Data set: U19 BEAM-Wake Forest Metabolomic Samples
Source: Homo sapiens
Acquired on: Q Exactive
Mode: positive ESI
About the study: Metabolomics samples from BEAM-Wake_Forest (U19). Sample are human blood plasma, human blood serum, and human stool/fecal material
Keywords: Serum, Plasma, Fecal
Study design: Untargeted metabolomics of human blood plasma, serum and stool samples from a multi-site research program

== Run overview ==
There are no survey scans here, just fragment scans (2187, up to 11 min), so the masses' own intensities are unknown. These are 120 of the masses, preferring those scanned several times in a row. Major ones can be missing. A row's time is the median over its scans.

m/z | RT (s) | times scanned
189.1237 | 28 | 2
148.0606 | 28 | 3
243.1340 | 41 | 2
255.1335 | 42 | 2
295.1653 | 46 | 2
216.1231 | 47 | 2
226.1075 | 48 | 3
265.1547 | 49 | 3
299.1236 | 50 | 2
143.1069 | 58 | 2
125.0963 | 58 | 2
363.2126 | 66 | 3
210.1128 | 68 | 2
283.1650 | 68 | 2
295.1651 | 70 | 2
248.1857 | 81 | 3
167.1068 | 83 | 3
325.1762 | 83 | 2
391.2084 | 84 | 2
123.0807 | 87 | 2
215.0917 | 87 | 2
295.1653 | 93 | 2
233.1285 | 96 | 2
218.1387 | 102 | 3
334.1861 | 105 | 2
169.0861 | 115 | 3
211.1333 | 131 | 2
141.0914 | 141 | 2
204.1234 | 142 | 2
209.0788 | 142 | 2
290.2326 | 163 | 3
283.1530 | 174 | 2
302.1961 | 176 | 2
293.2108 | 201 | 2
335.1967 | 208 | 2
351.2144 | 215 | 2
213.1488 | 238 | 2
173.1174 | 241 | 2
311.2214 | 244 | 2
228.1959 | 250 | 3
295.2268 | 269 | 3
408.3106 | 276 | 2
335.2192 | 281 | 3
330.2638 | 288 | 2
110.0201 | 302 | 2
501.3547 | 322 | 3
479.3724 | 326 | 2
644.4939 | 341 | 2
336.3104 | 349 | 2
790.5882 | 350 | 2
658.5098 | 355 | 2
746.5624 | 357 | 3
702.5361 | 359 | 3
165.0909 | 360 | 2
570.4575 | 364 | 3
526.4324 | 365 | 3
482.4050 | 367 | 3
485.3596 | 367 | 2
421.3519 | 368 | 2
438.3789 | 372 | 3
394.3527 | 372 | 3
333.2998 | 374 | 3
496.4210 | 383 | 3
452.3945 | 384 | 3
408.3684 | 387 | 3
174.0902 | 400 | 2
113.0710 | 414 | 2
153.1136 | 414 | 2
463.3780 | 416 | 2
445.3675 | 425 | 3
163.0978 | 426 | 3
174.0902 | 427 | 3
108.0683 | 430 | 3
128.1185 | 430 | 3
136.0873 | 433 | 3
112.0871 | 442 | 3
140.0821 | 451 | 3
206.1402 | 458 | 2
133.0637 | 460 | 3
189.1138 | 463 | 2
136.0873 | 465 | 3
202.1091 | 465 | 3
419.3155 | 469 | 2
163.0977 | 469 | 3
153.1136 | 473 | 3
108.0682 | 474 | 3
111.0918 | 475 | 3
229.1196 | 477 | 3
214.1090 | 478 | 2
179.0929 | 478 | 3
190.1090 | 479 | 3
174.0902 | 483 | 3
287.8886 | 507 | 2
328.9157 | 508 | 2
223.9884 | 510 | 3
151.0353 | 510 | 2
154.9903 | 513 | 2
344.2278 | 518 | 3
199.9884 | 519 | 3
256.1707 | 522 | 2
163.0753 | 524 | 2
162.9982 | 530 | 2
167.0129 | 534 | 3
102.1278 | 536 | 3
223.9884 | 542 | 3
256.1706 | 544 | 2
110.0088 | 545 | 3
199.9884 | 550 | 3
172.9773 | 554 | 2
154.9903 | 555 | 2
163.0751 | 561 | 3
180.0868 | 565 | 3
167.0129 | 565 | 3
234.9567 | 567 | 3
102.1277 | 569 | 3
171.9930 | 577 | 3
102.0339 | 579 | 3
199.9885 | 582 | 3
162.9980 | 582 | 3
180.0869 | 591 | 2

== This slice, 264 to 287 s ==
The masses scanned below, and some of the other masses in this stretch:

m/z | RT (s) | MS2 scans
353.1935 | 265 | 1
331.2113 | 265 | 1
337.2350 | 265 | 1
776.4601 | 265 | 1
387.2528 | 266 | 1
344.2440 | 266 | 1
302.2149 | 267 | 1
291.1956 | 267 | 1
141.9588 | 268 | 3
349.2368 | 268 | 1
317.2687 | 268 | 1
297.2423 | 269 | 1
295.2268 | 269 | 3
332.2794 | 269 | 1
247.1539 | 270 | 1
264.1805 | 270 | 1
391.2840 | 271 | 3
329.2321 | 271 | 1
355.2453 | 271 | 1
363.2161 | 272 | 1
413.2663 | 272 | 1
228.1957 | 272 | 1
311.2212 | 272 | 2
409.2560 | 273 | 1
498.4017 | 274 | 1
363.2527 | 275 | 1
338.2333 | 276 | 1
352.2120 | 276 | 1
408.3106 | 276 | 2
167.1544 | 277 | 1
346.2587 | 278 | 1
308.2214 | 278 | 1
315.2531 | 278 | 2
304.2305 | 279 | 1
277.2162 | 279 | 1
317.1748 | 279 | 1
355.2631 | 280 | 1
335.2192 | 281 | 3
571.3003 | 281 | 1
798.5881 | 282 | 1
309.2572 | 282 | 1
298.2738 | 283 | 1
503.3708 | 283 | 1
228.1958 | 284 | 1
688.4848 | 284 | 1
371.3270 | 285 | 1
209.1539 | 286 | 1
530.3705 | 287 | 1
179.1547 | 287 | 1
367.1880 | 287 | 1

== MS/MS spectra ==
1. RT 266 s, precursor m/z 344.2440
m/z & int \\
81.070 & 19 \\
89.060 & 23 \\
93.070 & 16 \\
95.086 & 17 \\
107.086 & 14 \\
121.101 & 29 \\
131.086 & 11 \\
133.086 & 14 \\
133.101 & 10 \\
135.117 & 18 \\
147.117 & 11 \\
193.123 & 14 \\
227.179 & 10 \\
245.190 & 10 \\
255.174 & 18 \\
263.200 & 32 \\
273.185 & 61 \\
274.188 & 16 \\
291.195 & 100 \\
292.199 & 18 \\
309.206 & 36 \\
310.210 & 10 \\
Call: Ion C18H34NO5+, likely [M+NH4]+ of C18H30O5; structure open. Estimated probability 0.98.
Peaks:
- 309.206 C18H29O4+ (H2O + NH3 lost)
- 291.195 C18H27O3+ (2 H2O + NH3 lost)
- 273.185 C18H25O2+
- 263.200 C17H27O2+
- 255.174 C18H23O+
- 245.190 C17H25O+
- 227.179 C17H23+
- 147.117 C11H15+
- 135.117 C10H15+
- 133.101 C10H13+
- 131.086 C10H11+
- 121.101 C9H13+
- 107.086 C8H11+
- 95.086 C7H11+
- 93.070 C7H9+
- 81.070 C6H9+

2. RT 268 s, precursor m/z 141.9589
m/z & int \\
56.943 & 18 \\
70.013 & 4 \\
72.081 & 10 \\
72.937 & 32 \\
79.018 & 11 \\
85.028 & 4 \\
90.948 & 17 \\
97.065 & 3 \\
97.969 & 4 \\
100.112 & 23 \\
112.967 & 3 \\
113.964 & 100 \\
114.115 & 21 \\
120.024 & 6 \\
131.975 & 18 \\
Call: Likely inorganic or metal-containing ion. Estimated probability 0.80.

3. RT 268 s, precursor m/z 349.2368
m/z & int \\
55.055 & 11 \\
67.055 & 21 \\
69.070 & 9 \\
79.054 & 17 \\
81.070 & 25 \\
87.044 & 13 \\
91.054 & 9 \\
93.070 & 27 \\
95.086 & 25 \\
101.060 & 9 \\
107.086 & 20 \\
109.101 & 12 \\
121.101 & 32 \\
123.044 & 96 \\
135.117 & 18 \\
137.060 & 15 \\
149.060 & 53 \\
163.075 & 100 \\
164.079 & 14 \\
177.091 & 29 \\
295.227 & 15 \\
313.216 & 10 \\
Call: The ion is C21H33O4+. Estimated probability 0.99.
Peaks:
- 313.216 C21H29O2+ (2 H2O lost)
- 295.227 C18H31O3+ (C3H2O lost)
- 177.091 C11H13O2+
- 163.075 C10H11O2+
- 149.060 C9H9O2+
- 137.060 C8H9O2+
- 135.117 C10H15+
- 123.044 C7H7O2+
- 121.101 C9H13+
- 109.101 C8H13+
- 107.086 C8H11+
- 101.060 C5H9O2+
- 95.086 C7H11+
- 93.070 C7H9+
- 91.054 C7H7+
- 87.044 C4H7O2+
- 81.070 C6H9+
- 79.054 C6H7+
- 69.070 C5H9+
- 67.055 C5H7+
- 55.055 C4H7+

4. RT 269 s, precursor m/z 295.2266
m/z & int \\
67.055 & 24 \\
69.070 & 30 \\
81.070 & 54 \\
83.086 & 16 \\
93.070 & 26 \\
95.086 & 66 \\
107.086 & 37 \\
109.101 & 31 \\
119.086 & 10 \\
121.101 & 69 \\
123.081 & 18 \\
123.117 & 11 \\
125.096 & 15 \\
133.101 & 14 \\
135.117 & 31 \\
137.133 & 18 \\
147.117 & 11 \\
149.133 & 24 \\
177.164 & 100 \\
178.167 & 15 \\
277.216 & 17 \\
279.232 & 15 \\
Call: The ion is C18H31O3+. Estimated probability 1.00.
Peaks:
- 277.216 C18H29O2+ (H2O lost)
- 177.164 C13H21+
- 149.133 C11H17+
- 147.117 C11H15+
- 137.133 C10H17+
- 135.117 C10H15+
- 133.101 C10H13+
- 125.096 C8H13O+
- 123.117 C9H15+
- 123.081 C8H11O+
- 121.101 C9H13+
- 119.086 C9H11+
- 109.101 C8H13+
- 107.086 C8H11+
- 95.086 C7H11+
- 93.070 C7H9+
- 83.086 C6H11+
- 81.070 C6H9+
- 69.070 C5H9+
- 67.055 C5H7+

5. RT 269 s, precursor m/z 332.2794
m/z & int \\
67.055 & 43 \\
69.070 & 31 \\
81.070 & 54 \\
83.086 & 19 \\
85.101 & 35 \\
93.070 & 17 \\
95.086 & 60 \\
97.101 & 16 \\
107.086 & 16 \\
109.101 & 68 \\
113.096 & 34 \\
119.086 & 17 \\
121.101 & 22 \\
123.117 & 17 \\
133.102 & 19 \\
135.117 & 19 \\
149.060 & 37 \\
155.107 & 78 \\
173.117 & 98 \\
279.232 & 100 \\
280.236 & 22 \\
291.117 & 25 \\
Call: Tentatively the lipid FA 18:1;O2 (C18H34O4, [M+NH4]+). Estimated probability 0.50.
Peaks:
- 279.232 C18H31O2+ (2 H2O + NH3 lost)
- 173.117 C9H17O3+
- 155.107 C9H15O2+
- 135.117 C10H15+
- 133.102 C10H13+
- 123.117 C9H15+
- 121.101 C9H13+
- 119.086 C9H11+
- 113.096 C7H13O+
- 109.101 C8H13+
- 107.086 C8H11+
- 97.101 C7H13+
- 95.086 C7H11+
- 93.070 C7H9+
- 85.101 C6H13+
- 83.086 C6H11+
- 81.070 C6H9+
- 69.070 C5H9+
- 67.055 C5H7+

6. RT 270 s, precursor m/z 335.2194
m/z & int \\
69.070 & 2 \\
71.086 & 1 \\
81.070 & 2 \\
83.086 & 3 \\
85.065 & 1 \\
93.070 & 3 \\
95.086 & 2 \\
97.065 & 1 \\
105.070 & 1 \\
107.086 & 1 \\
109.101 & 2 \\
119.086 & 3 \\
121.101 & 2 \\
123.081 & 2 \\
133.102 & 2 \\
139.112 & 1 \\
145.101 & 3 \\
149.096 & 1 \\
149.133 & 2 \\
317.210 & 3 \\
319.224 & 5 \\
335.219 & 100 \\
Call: The ion is C18H32NaO4+. Another ion of the same compound would help confirm this. Estimated probability 0.98.
Peaks:
- 335.219 C18H32NaO4+ (precursor)
- 317.210 C18H30NaO3+ (H2O lost)
- 149.133 C11H17+
- 149.096 C10H13O+
- 145.101 C11H13+
- 139.112 C9H15O+
- 133.102 C10H13+
- 123.081 C8H11O+
- 121.101 C9H13+
- 119.086 C9H11+
- 109.101 C8H13+
- 107.086 C8H11+
- 105.070 C8H9+
- 97.065 C6H9O+
- 95.086 C7H11+
- 93.070 C7H9+
- 85.065 C5H9O+
- 83.086 C6H11+
- 81.070 C6H9+
- 71.086 C5H11+
- 69.070 C5H9+

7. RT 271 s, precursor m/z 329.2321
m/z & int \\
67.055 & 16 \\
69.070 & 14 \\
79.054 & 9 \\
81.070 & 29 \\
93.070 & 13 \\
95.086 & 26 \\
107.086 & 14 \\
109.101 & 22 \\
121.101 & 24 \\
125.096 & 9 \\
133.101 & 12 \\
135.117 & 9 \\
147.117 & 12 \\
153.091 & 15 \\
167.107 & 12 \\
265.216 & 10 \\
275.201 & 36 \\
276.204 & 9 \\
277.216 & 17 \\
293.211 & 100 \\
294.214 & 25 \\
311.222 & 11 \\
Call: The ion is C18H33O5+. Estimated probability 1.00.
Peaks:
- 311.222 C18H31O4+ (H2O lost)
- 293.211 C18H29O3+ (2 H2O lost)
- 275.201 C18H27O2+ (3 H2O lost)
- 265.216 C17H29O2+ (CH2O2 + H2O lost)
- 167.107 C10H15O2+
- 153.091 C9H13O2+
- 147.117 C11H15+
- 135.117 C10H15+
- 133.101 C10H13+
- 125.096 C8H13O+
- 121.101 C9H13+
- 109.101 C8H13+
- 107.086 C8H11+
- 95.086 C7H11+
- 93.070 C7H9+
- 81.070 C6H9+
- 79.054 C6H7+
- 69.070 C5H9+
- 67.055 C5H7+

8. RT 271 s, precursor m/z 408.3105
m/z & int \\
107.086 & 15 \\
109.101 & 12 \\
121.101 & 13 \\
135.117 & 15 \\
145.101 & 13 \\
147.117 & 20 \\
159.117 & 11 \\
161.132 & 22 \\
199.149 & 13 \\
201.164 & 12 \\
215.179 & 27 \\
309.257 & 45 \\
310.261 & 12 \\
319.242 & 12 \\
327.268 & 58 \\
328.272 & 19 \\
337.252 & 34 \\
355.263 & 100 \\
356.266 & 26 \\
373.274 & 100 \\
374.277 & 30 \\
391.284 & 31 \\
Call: Tentative: 12-Ketolithocholic acid (C24H38O4, [M+NH4]+), CC(CCC(=O)O)C1CCC2C3CCC4CC(O)CCC4(C)C3CC(=O)C12C, or a close isomer.
Peaks:
- 391.284 C24H39O4+ (NH3 lost)
- 373.274 C24H37O3+ (H2O + NH3 lost)
- 355.263 C24H35O2+ (2 H2O + NH3 lost)
- 337.252 C24H33O+
- 309.257 C23H33+
- 215.179 C16H23+
- 201.164 C15H21+
- 199.149 C15H19+
- 161.132 C12H17+
- 159.117 C12H15+
- 147.117 C11H15+
- 145.101 C11H13+
- 135.117 C10H15+
- 121.101 C9H13+
- 109.101 C8H13+
- 107.086 C8H11+

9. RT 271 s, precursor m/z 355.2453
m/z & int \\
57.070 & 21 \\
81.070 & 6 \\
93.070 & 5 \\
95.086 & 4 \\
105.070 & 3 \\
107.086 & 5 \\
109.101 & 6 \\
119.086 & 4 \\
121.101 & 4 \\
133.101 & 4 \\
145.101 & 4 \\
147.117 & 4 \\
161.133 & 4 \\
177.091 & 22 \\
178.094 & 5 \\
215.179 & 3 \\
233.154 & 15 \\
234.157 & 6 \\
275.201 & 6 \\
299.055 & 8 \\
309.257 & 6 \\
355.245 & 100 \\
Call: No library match. No formula scored well. Fragments with one fitting formula: 161.133 C12H17+, 147.117 C11H15+, 145.101 C11H13+, 133.101 C10H13+, 121.101 C9H13+, 119.086 C9H11+, 109.101 C8H13+, 107.086 C8H11+, 105.070 C8H9+, 95.086 C7H11+, 93.070 C7H9+, 81.070 C6H9+, 57.070 C4H9+.

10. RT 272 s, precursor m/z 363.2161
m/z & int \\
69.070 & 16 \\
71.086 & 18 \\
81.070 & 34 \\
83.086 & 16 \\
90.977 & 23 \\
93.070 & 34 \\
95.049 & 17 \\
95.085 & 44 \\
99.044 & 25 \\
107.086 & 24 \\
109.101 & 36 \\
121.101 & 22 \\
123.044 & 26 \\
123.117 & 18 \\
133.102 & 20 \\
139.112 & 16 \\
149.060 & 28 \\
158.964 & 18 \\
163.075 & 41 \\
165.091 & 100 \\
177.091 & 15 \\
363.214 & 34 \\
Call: Tentative composition C21H31O5+. Estimated probability 0.84.
Peaks:
- 363.214 C21H31O5+ (precursor)
- 177.091 C11H13O2+
- 165.091 C10H13O2+
- 163.075 C10H11O2+
- 149.060 C9H9O2+
- 139.112 C9H15O+
- 133.102 C10H13+
- 123.117 C9H15+
- 123.044 C7H7O2+
- 121.101 C9H13+
- 109.101 C8H13+
- 107.086 C8H11+
- 99.044 C5H7O2+
- 95.085 C7H11+
- 95.049 C6H7O+
- 93.070 C7H9+
- 83.086 C6H11+
- 81.070 C6H9+
- 71.086 C5H11+
- 69.070 C5H9+

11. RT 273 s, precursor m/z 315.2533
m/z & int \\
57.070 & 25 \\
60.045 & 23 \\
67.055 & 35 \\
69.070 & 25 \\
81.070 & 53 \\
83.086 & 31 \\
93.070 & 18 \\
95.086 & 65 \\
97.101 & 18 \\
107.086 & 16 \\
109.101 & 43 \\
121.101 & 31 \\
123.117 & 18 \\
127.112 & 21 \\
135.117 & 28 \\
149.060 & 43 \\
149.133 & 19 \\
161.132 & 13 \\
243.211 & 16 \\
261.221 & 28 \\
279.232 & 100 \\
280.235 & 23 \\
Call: Ion C18H35O4+, likely [M+H]+ of C18H34O4; structure open. Estimated probability 0.78.
Peaks:
- 279.232 C18H31O2+ (2 H2O lost)
- 261.221 C18H29O+ (3 H2O lost)
- 243.211 C18H27+
- 161.132 C12H17+
- 149.133 C11H17+
- 135.117 C10H15+
- 127.112 C8H15O+
- 123.117 C9H15+
- 121.101 C9H13+
- 109.101 C8H13+
- 107.086 C8H11+
- 97.101 C7H13+
- 95.086 C7H11+
- 93.070 C7H9+
- 83.086 C6H11+
- 81.070 C6H9+
- 69.070 C5H9+
- 67.055 C5H7+
- 57.070 C4H9+
Possible structures for C18H34O4 [M+H]+ (probability):
- 18-hydroxy-(9,10)-epoxy-octadecanoate, O=C(O)CCCCCCCC1OC1CCCCCCCCO (0.10)
- something else (0.90)

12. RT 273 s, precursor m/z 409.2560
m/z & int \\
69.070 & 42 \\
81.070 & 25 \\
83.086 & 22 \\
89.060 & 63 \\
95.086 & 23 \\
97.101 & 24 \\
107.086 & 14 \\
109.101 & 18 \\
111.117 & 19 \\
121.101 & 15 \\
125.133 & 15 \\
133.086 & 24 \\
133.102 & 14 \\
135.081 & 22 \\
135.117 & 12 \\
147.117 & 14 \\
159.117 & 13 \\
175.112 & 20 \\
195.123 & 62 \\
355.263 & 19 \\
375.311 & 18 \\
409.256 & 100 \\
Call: Ion C21H38NaO6+, likely [M+Na]+ of C21H38O6; structure open. Another ion of the same compound would help confirm this. Estimated probability 0.81.
Peaks:
- 409.256 C21H38NaO6+ (precursor)
- 195.123 C8H19O5+
- 175.112 C12H15O+
- 159.117 C12H15+
- 147.117 C11H15+
- 135.117 C10H15+
- 135.081 C9H11O+
- 133.102 C10H13+
- 125.133 C9H17+
- 121.101 C9H13+
- 111.117 C8H15+
- 109.101 C8H13+
- 107.086 C8H11+
- 97.101 C7H13+
- 95.086 C7H11+
- 83.086 C6H11+
- 81.070 C6H9+
- 69.070 C5H9+

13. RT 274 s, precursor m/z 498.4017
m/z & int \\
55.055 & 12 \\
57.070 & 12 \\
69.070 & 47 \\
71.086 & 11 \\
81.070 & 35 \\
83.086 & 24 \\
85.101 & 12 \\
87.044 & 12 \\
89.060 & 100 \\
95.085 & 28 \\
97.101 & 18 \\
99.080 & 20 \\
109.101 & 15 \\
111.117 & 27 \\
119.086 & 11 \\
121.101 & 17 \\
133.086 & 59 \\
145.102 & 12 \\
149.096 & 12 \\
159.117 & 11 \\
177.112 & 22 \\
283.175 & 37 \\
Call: Ion C25H56NO8+, likely [M+NH4]+ of C25H52O8; structure open. Estimated probability 0.84.
Peaks:
- 283.175 C12H27O7+
- 177.112 C8H17O4+
- 159.117 C12H15+
- 149.096 C10H13O+
- 145.102 C11H13+
- 133.086 C6H13O3+
- 121.101 C9H13+
- 119.086 C9H11+
- 111.117 C8H15+
- 109.101 C8H13+
- 99.080 C6H11O+
- 97.101 C7H13+
- 95.085 C7H11+
- 89.060 C4H9O2+
- 87.044 C4H7O2+
- 85.101 C6H13+
- 83.086 C6H11+
- 81.070 C6H9+
- 71.086 C5H11+
- 69.070 C5H9+
- 57.070 C4H9+
- 55.055 C4H7+
Possible structures for C25H52O8 [M+NH4]+ (probability):
- CCCCCCCCCCCC(O)COCCOCCOCCOCCOCCOCCO (in silico) (0.10)
- CCCCCCCCCCCOCCOCCOCCOCCOCCOCCOCCO (0.04)
- something else (0.86)

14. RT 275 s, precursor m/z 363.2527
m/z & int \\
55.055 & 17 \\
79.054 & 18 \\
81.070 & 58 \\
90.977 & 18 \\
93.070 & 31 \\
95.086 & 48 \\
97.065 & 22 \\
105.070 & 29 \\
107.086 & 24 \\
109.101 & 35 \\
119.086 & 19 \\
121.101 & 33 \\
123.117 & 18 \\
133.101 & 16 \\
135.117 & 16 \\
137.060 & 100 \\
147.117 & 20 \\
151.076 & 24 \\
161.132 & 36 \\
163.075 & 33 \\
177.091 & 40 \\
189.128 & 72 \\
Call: Ion C22H35O4+, likely [M+H]+ of C22H34O4; structure open. Estimated probability 0.72.
Peaks:
- 189.128 C13H17O+
- 177.091 C11H13O2+
- 163.075 C10H11O2+
- 161.132 C12H17+
- 151.076 C9H11O2+
- 147.117 C11H15+
- 137.060 C8H9O2+
- 135.117 C10H15+
- 133.101 C10H13+
- 123.117 C9H15+
- 121.101 C9H13+
- 119.086 C9H11+
- 109.101 C8H13+
- 107.086 C8H11+
- 105.070 C8H9+
- 97.065 C6H9O+
- 95.086 C7H11+
- 93.070 C7H9+
- 81.070 C6H9+
- 79.054 C6H7+
- 55.055 C4H7+

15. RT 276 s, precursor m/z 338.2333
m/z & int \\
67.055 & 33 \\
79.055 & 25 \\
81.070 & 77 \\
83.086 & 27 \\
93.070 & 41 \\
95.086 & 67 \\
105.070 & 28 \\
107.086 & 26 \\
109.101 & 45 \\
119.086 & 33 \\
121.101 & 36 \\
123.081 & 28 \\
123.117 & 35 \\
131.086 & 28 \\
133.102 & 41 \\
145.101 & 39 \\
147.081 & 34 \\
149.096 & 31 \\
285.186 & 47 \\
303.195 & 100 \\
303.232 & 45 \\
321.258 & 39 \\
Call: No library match. No formula scored well. Fragments with one fitting formula: 149.096 C10H13O+, 145.101 C11H13+, 133.102 C10H13+, 131.086 C10H11+, 123.117 C9H15+, 123.081 C8H11O+, 121.101 C9H13+, 119.086 C9H11+, 109.101 C8H13+, 107.086 C8H11+, 105.070 C8H9+, 95.086 C7H11+, 93.070 C7H9+, 83.086 C6H11+, 81.070 C6H9+, 79.055 C6H7+, 67.055 C5H7+.

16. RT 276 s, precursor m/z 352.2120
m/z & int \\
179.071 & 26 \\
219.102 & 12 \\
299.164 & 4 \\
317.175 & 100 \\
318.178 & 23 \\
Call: Ion C19H30NO5+, likely [M+NH4]+ of C19H26O5; structure open. Estimated probability 0.99.
Peaks:
- 317.175 C19H25O4+ (H2O + NH3 lost)
- 219.102 C13H15O3+
- 179.071 C10H11O3+

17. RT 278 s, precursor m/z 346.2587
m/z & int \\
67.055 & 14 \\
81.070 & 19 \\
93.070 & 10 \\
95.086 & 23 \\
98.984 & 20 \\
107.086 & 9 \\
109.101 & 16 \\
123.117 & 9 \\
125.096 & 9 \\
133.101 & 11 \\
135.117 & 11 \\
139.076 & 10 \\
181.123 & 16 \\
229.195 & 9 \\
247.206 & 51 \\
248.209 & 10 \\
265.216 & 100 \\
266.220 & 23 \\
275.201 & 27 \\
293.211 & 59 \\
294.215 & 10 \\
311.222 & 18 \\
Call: Ion C18H36NO5+, likely [M+NH4]+ of C18H32O5; structure open. Estimated probability 0.95.
Peaks:
- 311.222 C18H31O4+ (H2O + NH3 lost)
- 293.211 C18H29O3+ (2 H2O + NH3 lost)
- 275.201 C18H27O2+
- 265.216 C17H29O2+
- 247.206 C17H27O+
- 229.195 C17H25+
- 181.123 C11H17O2+
- 139.076 C8H11O2+
- 135.117 C10H15+
- 133.101 C10H13+
- 125.096 C8H13O+
- 123.117 C9H15+
- 109.101 C8H13+
- 107.086 C8H11+
- 95.086 C7H11+
- 93.070 C7H9+
- 81.070 C6H9+
- 67.055 C5H7+

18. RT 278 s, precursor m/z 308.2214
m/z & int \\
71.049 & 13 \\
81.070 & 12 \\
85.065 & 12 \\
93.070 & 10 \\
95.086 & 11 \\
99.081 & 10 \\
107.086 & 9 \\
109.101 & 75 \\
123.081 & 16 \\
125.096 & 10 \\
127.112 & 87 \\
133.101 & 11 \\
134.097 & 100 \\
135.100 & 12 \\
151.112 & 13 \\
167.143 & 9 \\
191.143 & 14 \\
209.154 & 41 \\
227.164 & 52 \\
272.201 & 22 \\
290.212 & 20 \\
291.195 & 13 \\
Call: The ion is C18H30NO3+. Estimated probability 0.99.
Peaks:
- 291.195 C18H27O3+ (NH3 lost)
- 290.212 C18H28NO2+ (H2O lost)
- 272.201 C18H26NO+ (2 H2O lost)
- 227.164 C13H23O3+ (C5H7N lost)
- 209.154 C13H21O2+ (C5H9NO lost)
- 191.143 C13H19O+
- 167.143 C11H19O+
- 151.112 C10H15O+
- 134.097 C9H12N+
- 133.101 C10H13+
- 127.112 C8H15O+
- 125.096 C8H13O+
- 123.081 C8H11O+
- 109.101 C8H13+
- 107.086 C8H11+
- 99.081 C6H11O+
- 95.086 C7H11+
- 93.070 C7H9+
- 85.065 C5H9O+
- 81.070 C6H9+
- 71.049 C4H7O+

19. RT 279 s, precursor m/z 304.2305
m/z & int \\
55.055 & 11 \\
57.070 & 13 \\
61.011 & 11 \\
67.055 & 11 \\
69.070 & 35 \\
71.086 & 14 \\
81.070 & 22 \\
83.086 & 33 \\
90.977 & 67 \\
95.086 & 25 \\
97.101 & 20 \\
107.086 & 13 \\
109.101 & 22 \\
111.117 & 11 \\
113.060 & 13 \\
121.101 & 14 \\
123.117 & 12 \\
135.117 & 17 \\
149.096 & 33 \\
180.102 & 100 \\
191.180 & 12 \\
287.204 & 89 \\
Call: Tentative composition C16H34NO2S+. A better scan would help confirm this. Estimated probability 0.90.
Peaks:
- 287.204 C16H31O2S+ (NH3 lost)
- 191.180 C14H23+
- 149.096 C10H13O+
- 135.117 C10H15+
- 123.117 C9H15+
- 121.101 C9H13+
- 113.060 C6H9O2+
- 111.117 C8H15+
- 109.101 C8H13+
- 107.086 C8H11+
- 97.101 C7H13+
- 95.086 C7H11+
- 83.086 C6H11+
- 81.070 C6H9+
- 71.086 C5H11+
- 69.070 C5H9+
- 67.055 C5H7+
- 61.011 C2H5S+
- 57.070 C4H9+
- 55.055 C4H7+

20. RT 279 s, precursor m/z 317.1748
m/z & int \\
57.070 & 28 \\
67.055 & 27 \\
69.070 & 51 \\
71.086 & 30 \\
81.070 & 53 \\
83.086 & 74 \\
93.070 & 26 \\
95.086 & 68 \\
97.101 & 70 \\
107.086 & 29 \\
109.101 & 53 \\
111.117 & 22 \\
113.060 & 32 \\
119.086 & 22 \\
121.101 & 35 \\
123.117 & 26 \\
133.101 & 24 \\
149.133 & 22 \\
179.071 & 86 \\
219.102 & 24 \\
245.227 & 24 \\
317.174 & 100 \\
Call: The ion is C19H25O4+. Estimated probability 0.99.
Peaks:
- 317.174 C19H25O4+ (precursor)
- 219.102 C13H15O3+ (C6H10O lost)
- 179.071 C10H11O3+
- 149.133 C11H17+
- 133.101 C10H13+
- 123.117 C9H15+
- 121.101 C9H13+
- 119.086 C9H11+
- 113.060 C6H9O2+
- 111.117 C8H15+
- 109.101 C8H13+
- 107.086 C8H11+
- 97.101 C7H13+
- 95.086 C7H11+
- 93.070 C7H9+
- 83.086 C6H11+
- 81.070 C6H9+
- 71.086 C5H11+
- 69.070 C5H9+
- 67.055 C5H7+
- 57.070 C4H9+

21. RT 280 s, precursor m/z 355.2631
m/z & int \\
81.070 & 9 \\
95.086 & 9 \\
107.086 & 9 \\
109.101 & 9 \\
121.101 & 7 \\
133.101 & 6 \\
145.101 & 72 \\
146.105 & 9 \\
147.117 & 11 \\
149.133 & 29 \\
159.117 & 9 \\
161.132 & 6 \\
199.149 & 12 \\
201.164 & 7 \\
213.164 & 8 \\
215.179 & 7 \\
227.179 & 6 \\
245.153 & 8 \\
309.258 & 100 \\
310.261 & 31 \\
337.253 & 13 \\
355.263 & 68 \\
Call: Appears at about the same time as scan 8, and together they fit one molecule, C24H38O4, as [M+NH4]+ there and [M+H-2H2O]+ here. That would make the ion C24H35O2+.
Peaks:
- 355.263 C24H35O2+ (precursor)
- 337.253 C24H33O+ (H2O lost)
- 309.258 C23H33+ (CH2O2 lost)
- 245.153 C16H21O2+
- 227.179 C17H23+
- 215.179 C16H23+
- 213.164 C16H21+
- 201.164 C15H21+
- 199.149 C15H19+
- 161.132 C12H17+
- 159.117 C12H15+
- 149.133 C11H17+
- 147.117 C11H15+
- 145.101 C11H13+
- 133.101 C10H13+
- 121.101 C9H13+
- 109.101 C8H13+
- 107.086 C8H11+
- 95.086 C7H11+
- 81.070 C6H9+

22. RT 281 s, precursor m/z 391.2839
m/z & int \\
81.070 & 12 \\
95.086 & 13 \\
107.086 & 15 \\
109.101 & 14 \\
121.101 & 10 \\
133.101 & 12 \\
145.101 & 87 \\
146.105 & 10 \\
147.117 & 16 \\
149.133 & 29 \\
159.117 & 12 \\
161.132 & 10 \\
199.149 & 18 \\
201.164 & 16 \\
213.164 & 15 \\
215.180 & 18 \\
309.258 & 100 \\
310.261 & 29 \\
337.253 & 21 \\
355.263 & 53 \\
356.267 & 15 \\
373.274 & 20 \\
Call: [M+H]+ of 12-Ketolithocholic acid (C24H38O4); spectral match. CC(CCC(=O)O)C1CCC2C3CCC4CC(O)CCC4(C)C3CC(=O)C12C.
Peaks:
- 373.274 C24H37O3+ (H2O lost)
- 355.263 C24H35O2+ (2 H2O lost)
- 337.253 C24H33O+ (3 H2O lost)
- 309.258 C23H33+
- 215.180 C16H23+
- 213.164 C16H21+
- 201.164 C15H21+
- 199.149 C15H19+
- 161.132 C12H17+
- 159.117 C12H15+
- 149.133 C11H17+
- 147.117 C11H15+
- 145.101 C11H13+
- 133.101 C10H13+
- 121.101 C9H13+
- 109.101 C8H13+
- 107.086 C8H11+
- 95.086 C7H11+
- 81.070 C6H9+

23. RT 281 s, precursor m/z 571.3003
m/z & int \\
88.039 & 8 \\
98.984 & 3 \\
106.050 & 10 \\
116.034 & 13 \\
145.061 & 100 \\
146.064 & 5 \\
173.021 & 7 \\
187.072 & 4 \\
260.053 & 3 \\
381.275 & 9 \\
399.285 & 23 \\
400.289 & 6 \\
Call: Tentative composition C24H48N2O11P+. Estimated probability 0.66.
Peaks:
- 399.285 C21H39N2O5+
- 381.275 C21H37N2O4+
- 187.072 C7H11N2O4+
- 173.021 C3H10O6P+
- 145.061 C5H9N2O3+
- 116.034 C4H6NO3+
- 106.050 C3H8NO3+
- 88.039 C3H6NO2+

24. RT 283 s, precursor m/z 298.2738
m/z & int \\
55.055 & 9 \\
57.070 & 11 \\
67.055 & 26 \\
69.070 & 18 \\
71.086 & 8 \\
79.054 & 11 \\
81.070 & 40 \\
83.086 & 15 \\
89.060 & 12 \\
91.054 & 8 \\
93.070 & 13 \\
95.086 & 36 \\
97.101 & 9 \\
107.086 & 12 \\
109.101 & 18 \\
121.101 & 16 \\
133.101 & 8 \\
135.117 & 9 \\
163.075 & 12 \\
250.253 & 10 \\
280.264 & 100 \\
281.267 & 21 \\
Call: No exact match. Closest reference: SPB 17:1;O2 ([M+H]+ 286.2741), shifted by +12.0000 (+C). Ion C18H36NO2+, neutral C18H35NO2. The link is tentative.
Peaks:
- 280.264 C18H34NO+ (H2O lost)
- 250.253 C17H32N+ (CH4O2 lost)
- 135.117 C10H15+
- 133.101 C10H13+
- 121.101 C9H13+
- 109.101 C8H13+
- 107.086 C8H11+
- 97.101 C7H13+
- 95.086 C7H11+
- 93.070 C7H9+
- 91.054 C7H7+
- 83.086 C6H11+
- 81.070 C6H9+
- 79.054 C6H7+
- 71.086 C5H11+
- 69.070 C5H9+
- 67.055 C5H7+
- 57.070 C4H9+
- 55.055 C4H7+

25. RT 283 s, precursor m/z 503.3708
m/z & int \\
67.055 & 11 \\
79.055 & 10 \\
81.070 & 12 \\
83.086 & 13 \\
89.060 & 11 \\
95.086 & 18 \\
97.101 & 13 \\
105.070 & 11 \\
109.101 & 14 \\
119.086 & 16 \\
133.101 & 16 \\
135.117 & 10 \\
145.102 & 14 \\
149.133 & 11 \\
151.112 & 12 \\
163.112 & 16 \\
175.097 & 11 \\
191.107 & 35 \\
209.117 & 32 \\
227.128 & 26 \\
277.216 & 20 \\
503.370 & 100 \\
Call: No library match. Formula candidates: C29H52NaO5+ 0.11. Fragments with one fitting formula: 163.112 C11H15O+, 151.112 C10H15O+, 149.133 C11H17+, 145.102 C11H13+, 135.117 C10H15+, 133.101 C10H13+, 119.086 C9H11+, 109.101 C8H13+, 105.070 C8H9+, 97.101 C7H13+, 95.086 C7H11+, 89.060 C4H9O2+, 83.086 C6H11+, 81.070 C6H9+, 79.055 C6H7+, 67.055 C5H7+. Possible markers: 89.060 (polyethylene glycol unit).

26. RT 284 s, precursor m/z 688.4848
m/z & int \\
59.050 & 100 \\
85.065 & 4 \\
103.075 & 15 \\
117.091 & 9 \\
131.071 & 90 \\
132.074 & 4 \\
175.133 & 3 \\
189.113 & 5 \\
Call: Ion C33H70NO13+, likely [M+NH4]+ of C33H66O13; structure open. Estimated probability 0.95.
Peaks:
- 189.113 C9H17O4+
- 131.071 C6H11O3+
- 117.091 C6H13O2+
- 103.075 C5H11O2+
- 85.065 C5H9O+
- 59.050 C3H7O+
Possible structures for C33H66O13 [M+NH4]+ (probability):
- CC(O)COC(C)COC(C)COC(C)COC(C)COC(C)COC(C)COC(C)COC(C)COC(C)COC(C)C(=O)O (in silico) (0.10)
- CC(O)COC(C)COC(C)COC(C)COC(C)COC(C)COC(C)COC(C)COC(C)COC(C)COCCC(=O)O (0.08)
- something else (0.82)

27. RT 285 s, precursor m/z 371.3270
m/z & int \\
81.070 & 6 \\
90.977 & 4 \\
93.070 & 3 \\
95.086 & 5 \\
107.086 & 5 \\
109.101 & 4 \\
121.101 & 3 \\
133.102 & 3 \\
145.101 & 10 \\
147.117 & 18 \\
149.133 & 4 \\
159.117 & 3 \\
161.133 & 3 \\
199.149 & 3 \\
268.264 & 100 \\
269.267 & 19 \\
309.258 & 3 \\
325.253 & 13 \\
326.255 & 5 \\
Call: The ion is C21H43N2O3+. Estimated probability 0.98.
Peaks:
- 268.264 C17H34NO+
- 147.117 C11H15+
- 145.101 C11H13+
- 107.086 C8H11+
- 95.086 C7H11+
- 81.070 C6H9+

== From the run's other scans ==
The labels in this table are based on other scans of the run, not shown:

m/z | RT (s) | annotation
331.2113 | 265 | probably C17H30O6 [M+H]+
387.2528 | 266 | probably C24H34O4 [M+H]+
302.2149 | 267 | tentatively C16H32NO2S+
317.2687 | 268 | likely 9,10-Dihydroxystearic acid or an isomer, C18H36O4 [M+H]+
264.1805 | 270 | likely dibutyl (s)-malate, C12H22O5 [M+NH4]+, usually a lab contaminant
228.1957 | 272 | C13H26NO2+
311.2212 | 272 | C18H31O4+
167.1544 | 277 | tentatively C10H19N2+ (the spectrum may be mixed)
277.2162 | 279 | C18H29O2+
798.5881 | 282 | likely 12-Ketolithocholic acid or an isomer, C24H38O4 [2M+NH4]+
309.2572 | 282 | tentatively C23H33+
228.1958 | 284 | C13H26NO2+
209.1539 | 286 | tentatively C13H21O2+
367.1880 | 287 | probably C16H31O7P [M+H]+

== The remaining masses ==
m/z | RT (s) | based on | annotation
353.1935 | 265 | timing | probably [M+Na]+ of the molecule that gives 331.2113 (C17H30O6)
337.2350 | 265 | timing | probably [M+Na]+ of the molecule that gives 332.2794 (tentatively FA 18:1;O2)
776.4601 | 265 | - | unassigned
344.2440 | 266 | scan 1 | probably C18H30O5 [M+NH4]+
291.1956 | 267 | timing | probably [M+H-2H2O]+ of the molecule that gives 344.2440 (C18H30O5)
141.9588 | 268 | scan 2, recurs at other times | probably an inorganic or metal-containing ion (perhaps background, or a peak's tail)
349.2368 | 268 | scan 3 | C21H33O4+
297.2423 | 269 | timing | probably [M+H-H2O]+ of the molecule that gives 332.2794 (tentatively FA 18:1;O2)
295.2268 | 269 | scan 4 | C18H31O3+
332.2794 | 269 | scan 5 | tentatively FA 18:1;O2, C18H34O4 [M+NH4]+
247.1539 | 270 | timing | probably [M+H]+ of the molecule that gives 264.1805 (likely dibutyl (s)-malate), usually a lab contaminant
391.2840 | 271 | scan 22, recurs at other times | putatively 12-Ketolithocholic acid, C24H38O4 [M+H]+ (perhaps background, or a peak's tail)
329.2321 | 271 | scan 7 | C18H33O5+
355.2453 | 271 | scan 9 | unassigned
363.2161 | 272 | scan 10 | tentatively C21H31O5+
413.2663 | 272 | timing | probably [M+Na]+ of the molecule that gives 408.3106 (tentatively 12-Ketolithocholic acid or an isomer)
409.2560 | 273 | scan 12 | probably C21H38O6 [M+Na]+
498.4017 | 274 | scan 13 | probably C25H52O8 [M+NH4]+
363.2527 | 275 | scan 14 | probably C22H34O4 [M+H]+
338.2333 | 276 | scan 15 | unassigned
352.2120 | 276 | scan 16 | probably C19H26O5 [M+NH4]+
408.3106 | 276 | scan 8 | tentatively 12-Ketolithocholic acid or an isomer, C24H38O4 [M+NH4]+
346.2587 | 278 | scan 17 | probably C18H32O5 [M+NH4]+
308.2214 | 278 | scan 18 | C18H30NO3+
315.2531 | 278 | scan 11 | probably C18H34O4 [M+H]+
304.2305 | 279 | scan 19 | tentatively C16H34NO2S+
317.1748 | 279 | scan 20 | C19H25O4+
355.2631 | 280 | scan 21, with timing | probably [M+H-2H2O]+ of the molecule that gives 798.5881 (likely 12-Ketolithocholic acid or an isomer)
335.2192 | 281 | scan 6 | probably C18H32NaO4+
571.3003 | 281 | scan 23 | tentatively C24H48N2O11P+
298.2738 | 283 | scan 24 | probably C18H35NO2 [M+H]+
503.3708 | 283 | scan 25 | unassigned
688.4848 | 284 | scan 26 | probably C33H66O13 [M+NH4]+
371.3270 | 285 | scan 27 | C21H43N2O3+
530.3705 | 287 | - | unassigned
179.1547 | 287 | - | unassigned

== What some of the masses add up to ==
- At 265 s, 2 masses probably come from one molecule, C17H30O6: 331.2113 [M+H]+ and 353.1935 [M+Na]+.
- At 266 s, 2 masses probably come from one molecule, C18H30O5: 344.2440 [M+NH4]+ and 291.1956 [M+H-2H2O]+.
- At 269 s, 3 masses probably come from one molecule, tentatively FA 18:1;O2 (C18H34O4): 332.2794 [M+NH4]+, 337.2350 [M+Na]+ and 297.2423 [M+H-H2O]+.
- At 270 s, 2 masses probably come from one molecule, likely dibutyl (s)-malate (C12H22O5), usually a lab contaminant: 264.1805 [M+NH4]+ and 247.1539 [M+H]+.
- At 276 s, 2 masses probably come from one molecule, tentatively 12-Ketolithocholic acid or an isomer (C24H38O4): 408.3106 [M+NH4]+ and 413.2663 [M+Na]+.
- At 282 s, 2 masses probably come from one molecule, likely 12-Ketolithocholic acid or an isomer (C24H38O4): 798.5881 [2M+NH4]+ and 355.2631 [M+H-2H2O]+.